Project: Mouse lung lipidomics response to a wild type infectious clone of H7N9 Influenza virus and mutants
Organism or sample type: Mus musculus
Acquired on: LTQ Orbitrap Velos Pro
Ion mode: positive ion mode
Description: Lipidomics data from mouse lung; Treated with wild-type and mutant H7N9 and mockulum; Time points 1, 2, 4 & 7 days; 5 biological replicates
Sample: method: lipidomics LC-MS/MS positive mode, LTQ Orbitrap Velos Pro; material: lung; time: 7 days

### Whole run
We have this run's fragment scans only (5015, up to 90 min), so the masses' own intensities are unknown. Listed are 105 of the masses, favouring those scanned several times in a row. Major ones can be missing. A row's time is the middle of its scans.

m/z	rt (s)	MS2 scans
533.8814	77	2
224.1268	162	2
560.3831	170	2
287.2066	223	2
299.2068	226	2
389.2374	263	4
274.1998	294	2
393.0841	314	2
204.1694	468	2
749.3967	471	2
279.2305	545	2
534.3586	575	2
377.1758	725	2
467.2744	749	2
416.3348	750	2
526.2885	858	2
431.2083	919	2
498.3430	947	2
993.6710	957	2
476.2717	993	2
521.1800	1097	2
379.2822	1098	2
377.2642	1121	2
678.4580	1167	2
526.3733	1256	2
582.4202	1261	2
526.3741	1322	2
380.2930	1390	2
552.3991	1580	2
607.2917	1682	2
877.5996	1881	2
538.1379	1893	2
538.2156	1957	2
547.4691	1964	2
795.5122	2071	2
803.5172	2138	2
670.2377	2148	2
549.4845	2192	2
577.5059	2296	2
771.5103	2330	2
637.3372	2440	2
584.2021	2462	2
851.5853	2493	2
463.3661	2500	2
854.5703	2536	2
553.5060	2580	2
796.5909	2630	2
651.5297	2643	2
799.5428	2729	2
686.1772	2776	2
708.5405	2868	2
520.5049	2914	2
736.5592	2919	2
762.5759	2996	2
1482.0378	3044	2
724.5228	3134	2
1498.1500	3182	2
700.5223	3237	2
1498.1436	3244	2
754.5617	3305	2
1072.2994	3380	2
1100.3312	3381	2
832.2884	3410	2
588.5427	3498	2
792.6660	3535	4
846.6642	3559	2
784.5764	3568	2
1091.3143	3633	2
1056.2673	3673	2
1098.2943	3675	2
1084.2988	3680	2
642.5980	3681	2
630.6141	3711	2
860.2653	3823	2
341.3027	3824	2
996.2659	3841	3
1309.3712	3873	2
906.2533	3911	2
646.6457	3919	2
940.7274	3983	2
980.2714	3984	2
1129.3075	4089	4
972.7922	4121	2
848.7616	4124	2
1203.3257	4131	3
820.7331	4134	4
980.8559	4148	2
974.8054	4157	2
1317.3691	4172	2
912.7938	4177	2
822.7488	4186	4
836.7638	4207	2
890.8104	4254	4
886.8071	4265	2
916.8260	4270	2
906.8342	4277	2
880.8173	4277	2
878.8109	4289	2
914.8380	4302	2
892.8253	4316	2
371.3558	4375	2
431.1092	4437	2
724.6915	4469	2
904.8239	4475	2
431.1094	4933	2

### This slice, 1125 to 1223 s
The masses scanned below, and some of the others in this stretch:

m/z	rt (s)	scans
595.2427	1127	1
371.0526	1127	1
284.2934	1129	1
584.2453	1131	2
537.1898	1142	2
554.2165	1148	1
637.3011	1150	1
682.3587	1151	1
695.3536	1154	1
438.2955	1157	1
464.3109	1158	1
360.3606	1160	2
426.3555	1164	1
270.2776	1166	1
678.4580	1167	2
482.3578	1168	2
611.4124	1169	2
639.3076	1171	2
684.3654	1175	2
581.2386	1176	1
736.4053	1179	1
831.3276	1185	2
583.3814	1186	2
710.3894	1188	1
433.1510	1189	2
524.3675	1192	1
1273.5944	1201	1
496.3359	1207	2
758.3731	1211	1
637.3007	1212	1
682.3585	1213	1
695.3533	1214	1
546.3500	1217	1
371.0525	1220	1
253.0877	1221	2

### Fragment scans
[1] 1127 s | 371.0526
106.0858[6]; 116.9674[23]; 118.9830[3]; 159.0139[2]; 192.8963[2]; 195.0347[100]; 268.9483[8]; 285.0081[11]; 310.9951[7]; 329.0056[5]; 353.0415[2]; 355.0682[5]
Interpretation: Reads as metal adduct ion.

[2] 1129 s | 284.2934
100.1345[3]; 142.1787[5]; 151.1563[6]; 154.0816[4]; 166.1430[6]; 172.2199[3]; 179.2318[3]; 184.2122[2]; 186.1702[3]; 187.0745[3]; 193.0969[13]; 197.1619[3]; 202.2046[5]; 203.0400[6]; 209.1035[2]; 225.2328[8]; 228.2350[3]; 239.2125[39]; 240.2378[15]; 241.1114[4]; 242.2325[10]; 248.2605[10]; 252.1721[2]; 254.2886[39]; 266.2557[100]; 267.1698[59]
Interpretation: Tentative composition C18H38NO+. Much of the strong signal is not assigned to this ion.

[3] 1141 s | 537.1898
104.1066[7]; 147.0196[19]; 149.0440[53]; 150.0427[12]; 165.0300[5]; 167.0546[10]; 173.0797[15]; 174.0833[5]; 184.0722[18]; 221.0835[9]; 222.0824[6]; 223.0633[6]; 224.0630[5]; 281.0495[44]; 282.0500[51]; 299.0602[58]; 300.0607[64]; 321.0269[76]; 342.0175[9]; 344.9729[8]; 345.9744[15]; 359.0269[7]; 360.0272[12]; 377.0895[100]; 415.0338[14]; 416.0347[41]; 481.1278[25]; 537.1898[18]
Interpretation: Neutral losses: C4H8 to 481.1278. Fragments with one fitting formula: 104.1066 C5H14NO+.

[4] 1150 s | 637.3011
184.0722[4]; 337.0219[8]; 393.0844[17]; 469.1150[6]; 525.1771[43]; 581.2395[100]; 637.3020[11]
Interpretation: Ranked ion formulas (unconfirmed): C27H50NaO15+ 0.44. Neutral losses: C4H8 to 581.2395.

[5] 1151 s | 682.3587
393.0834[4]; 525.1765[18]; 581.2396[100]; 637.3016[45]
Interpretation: Ranked ion formulas (unconfirmed): C44H48N3O4+ 0.08. Neutral losses: C2H7N to 637.3016.

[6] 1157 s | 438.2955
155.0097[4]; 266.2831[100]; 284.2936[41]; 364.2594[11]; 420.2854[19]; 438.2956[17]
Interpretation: C21H44NO6P, seen as [M+H]+: LPE O-16:1. (ether lysophosphatidylethanolamine).
Peak formulas, by exact mass:
  155.0097: C3H8O5P+
  266.2831: C18H36N+
  284.2936: C18H38NO+
  364.2594: C18H39NO4P+ loss of C3H6O2
  420.2854: C21H43NO5P+ loss of H2O
  438.2956: C21H45NO6P+ precursor

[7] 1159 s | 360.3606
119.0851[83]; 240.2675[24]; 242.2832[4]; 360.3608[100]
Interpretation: [M]+ of C25H46N; a weak lead is (4-ethylphenyl)methyl-dimethyl-tetradecylazanium, CCCCCCCCCCCCCC[N+](C)(C)Cc1ccc(CC)cc1 or something close to it. Class: Benzene and substituted derivatives.
Peak formulas, by exact mass:
  119.0851: C9H11+
  240.2675: C16H34N+
  242.2832: C16H36N+
  360.3608: C25H46N+ precursor
Possible structures for C25H46N [M]+ (probability):
  (4-ethylphenyl)methyl-dimethyl-tetradecylazanium, CCCCCCCCCCCCCC[N+](C)(C)Cc1ccc(CC)cc1, p=0.37
  none of these, p=0.63

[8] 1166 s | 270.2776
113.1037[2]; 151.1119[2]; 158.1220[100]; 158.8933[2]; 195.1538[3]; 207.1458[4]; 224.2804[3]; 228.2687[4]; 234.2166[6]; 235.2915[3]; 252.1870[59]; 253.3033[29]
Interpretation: Tentative composition C17H36NO+. Much of the strong signal is not assigned to this ion.

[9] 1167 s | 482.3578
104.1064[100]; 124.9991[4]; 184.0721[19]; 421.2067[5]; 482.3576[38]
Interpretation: Probably LPC O-16:0, C24H52NO6P, as [M+H]+. A better scan would help confirm this.
Peak formulas, by exact mass:
  104.1064: C5H14NO+
  184.0721: C5H15NO4P+
  482.3576: C24H53NO6P+ precursor

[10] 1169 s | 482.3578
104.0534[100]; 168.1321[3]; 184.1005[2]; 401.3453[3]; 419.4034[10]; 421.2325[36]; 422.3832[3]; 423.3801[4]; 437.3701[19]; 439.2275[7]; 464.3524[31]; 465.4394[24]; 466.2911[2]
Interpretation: The ion is C24H53NO6P+. A better scan would help confirm this. Much of the strong signal is not assigned to this ion.

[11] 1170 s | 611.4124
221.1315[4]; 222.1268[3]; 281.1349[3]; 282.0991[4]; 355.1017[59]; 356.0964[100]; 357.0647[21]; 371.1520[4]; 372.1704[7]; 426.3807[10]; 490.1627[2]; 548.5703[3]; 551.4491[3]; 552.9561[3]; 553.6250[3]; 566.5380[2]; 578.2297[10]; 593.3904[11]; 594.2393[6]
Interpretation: Reads as siloxane background ion. A better scan would help confirm this.

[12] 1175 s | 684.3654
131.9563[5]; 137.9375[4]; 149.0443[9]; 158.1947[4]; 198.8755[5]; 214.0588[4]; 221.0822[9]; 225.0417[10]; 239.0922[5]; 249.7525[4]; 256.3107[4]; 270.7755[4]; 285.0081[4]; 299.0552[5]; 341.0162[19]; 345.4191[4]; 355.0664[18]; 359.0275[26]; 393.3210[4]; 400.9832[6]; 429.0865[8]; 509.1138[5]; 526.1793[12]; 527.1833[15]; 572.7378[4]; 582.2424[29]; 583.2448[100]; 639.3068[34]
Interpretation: Reads as siloxane background ion.

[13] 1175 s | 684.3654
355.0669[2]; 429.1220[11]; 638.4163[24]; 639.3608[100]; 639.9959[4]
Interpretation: Reads as siloxane background ion. A better scan would help confirm this.

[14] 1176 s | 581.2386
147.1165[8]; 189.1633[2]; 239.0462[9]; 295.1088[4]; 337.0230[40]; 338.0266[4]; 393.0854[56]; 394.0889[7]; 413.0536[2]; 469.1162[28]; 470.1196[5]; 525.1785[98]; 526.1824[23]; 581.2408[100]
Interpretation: Neutral losses: C4H8 to 525.1785. Fragments with one fitting formula: 147.1165 C11H15+.

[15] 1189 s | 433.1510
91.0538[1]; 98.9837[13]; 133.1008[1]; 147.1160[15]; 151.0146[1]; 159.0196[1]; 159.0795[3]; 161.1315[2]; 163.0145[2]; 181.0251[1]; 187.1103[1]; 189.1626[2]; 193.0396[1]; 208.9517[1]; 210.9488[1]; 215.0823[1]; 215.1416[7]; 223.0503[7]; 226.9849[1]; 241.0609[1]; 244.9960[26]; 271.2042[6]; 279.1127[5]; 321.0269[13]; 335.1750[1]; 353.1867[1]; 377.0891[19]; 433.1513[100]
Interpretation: Ranked ion formulas (unconfirmed): C24H27NaO4P+ 0.14. Neutral losses: C4H8 to 377.0891. Fragments with one fitting formula: 161.1315 C12H17+, 147.1160 C11H15+.

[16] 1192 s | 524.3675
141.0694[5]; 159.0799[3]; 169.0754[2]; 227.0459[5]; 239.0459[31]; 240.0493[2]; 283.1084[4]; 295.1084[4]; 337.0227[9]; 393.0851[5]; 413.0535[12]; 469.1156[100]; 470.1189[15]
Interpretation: The ion is C26H55NO7P+. Much of the strong signal is not assigned to this ion.

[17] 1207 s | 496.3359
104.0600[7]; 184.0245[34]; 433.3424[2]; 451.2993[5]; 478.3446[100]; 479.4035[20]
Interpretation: The ion is C24H51NO7P+. A better scan would help confirm this. Much of the strong signal is not assigned to this ion.

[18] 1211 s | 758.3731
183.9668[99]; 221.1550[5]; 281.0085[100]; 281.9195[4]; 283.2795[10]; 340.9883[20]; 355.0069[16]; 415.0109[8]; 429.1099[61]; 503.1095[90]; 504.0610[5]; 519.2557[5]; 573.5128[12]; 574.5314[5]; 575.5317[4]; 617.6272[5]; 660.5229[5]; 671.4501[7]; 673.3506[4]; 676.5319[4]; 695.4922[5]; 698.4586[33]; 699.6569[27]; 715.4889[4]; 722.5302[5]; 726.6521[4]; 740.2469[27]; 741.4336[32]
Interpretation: Tentative composition C38H56N5O9S+.
Peak formulas, by exact mass:
  429.1099: C21H21N2O6S+
  503.1095: C23H23N2O9S+
Possible structures for C38H55N5O9S [M+H]+ (probability):
  Vaniprevir, CCC1CC1(NC(=O)C1CC2CN1C(=O)C(C(C)(C)C)N=C(O)OCC(C)(C)CCCCc1cccc3c1CN(C3)C(=O)O2)C(=O)NS(=O)(=O)C1CC1, p=0.47
  none of these, p=0.53

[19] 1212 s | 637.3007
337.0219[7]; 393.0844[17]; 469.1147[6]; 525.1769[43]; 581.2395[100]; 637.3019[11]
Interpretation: Ranked ion formulas (unconfirmed): C27H50NaO15+ 0.70. The first would be C27H50O15 as [M+Na]+. If C27H50NaO15+: peaks explained: 581.2395 C23H42NaO15+, 525.1769 C19H34NaO15+, 469.1147 C15H26NaO15+, 393.0844 C11H21O15+. Neutral losses: C4H8 to 581.2395.

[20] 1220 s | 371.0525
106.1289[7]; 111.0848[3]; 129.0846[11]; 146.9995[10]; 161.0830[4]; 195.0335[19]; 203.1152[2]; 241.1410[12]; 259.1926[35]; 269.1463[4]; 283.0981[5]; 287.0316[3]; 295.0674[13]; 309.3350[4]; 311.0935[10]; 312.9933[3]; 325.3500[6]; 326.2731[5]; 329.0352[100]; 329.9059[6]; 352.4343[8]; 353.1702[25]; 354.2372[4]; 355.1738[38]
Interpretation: Reads as metal adduct ion. A better scan would help confirm this.

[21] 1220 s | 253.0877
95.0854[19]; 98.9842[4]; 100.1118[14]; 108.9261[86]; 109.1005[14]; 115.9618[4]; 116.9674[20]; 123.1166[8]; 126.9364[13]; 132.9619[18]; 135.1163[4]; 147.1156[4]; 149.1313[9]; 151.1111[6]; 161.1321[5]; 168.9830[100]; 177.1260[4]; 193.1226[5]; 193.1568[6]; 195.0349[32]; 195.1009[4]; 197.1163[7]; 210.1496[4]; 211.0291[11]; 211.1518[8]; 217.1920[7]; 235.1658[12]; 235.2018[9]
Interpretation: Fragments with one fitting formula: 161.1321 C12H17+, 151.1111 C10H15O+, 149.1313 C11H17+, 123.1166 C9H15+, 109.1005 C8H13+, 95.0854 C7H11+.

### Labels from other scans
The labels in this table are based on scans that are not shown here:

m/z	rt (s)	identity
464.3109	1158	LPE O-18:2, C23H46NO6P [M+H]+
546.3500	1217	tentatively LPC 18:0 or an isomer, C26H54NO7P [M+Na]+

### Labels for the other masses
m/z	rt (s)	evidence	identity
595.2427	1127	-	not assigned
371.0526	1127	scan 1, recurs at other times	probably a metal adduct ion (perhaps background, or a peak's tail)
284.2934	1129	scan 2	tentatively C18H38NO+ (the spectrum may be mixed)
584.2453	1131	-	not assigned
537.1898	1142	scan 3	not assigned
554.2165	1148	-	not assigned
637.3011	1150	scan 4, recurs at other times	not assigned (perhaps background, or a peak's tail)
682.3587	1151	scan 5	not assigned
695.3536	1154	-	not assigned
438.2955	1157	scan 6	putatively LPE O-16:1, C21H44NO6P [M+H]+
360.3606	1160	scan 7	tentatively (4-ethylphenyl)methyl-dimethyl-tetradecylazanium or an isomer, C25H46N [M]+, usually a lab contaminant
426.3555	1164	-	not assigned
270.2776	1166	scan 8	tentatively C17H36NO+ (the spectrum may be mixed)
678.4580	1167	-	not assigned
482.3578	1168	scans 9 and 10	likely LPC O-16:0, C24H52NO6P [M+H]+
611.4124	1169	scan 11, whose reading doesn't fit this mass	not assigned
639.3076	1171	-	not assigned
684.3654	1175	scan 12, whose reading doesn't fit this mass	not assigned
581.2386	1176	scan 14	not assigned
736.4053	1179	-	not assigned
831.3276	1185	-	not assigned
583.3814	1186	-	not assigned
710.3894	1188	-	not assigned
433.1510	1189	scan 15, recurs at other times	not assigned (perhaps background, or a peak's tail)
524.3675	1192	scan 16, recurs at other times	probably C26H55NO7P+ (the spectrum may be mixed) (perhaps background, or a peak's tail)
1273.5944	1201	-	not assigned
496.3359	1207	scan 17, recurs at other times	probably C24H51NO7P+ (the spectrum may be mixed) (perhaps background, or a peak's tail)
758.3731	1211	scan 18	tentatively C38H56N5O9S+
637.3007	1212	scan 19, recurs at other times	not assigned (perhaps background, or a peak's tail)
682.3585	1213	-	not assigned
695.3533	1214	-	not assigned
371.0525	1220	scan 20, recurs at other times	probably a metal adduct ion (perhaps background, or a peak's tail)
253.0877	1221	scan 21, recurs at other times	not assigned (perhaps background, or a peak's tail)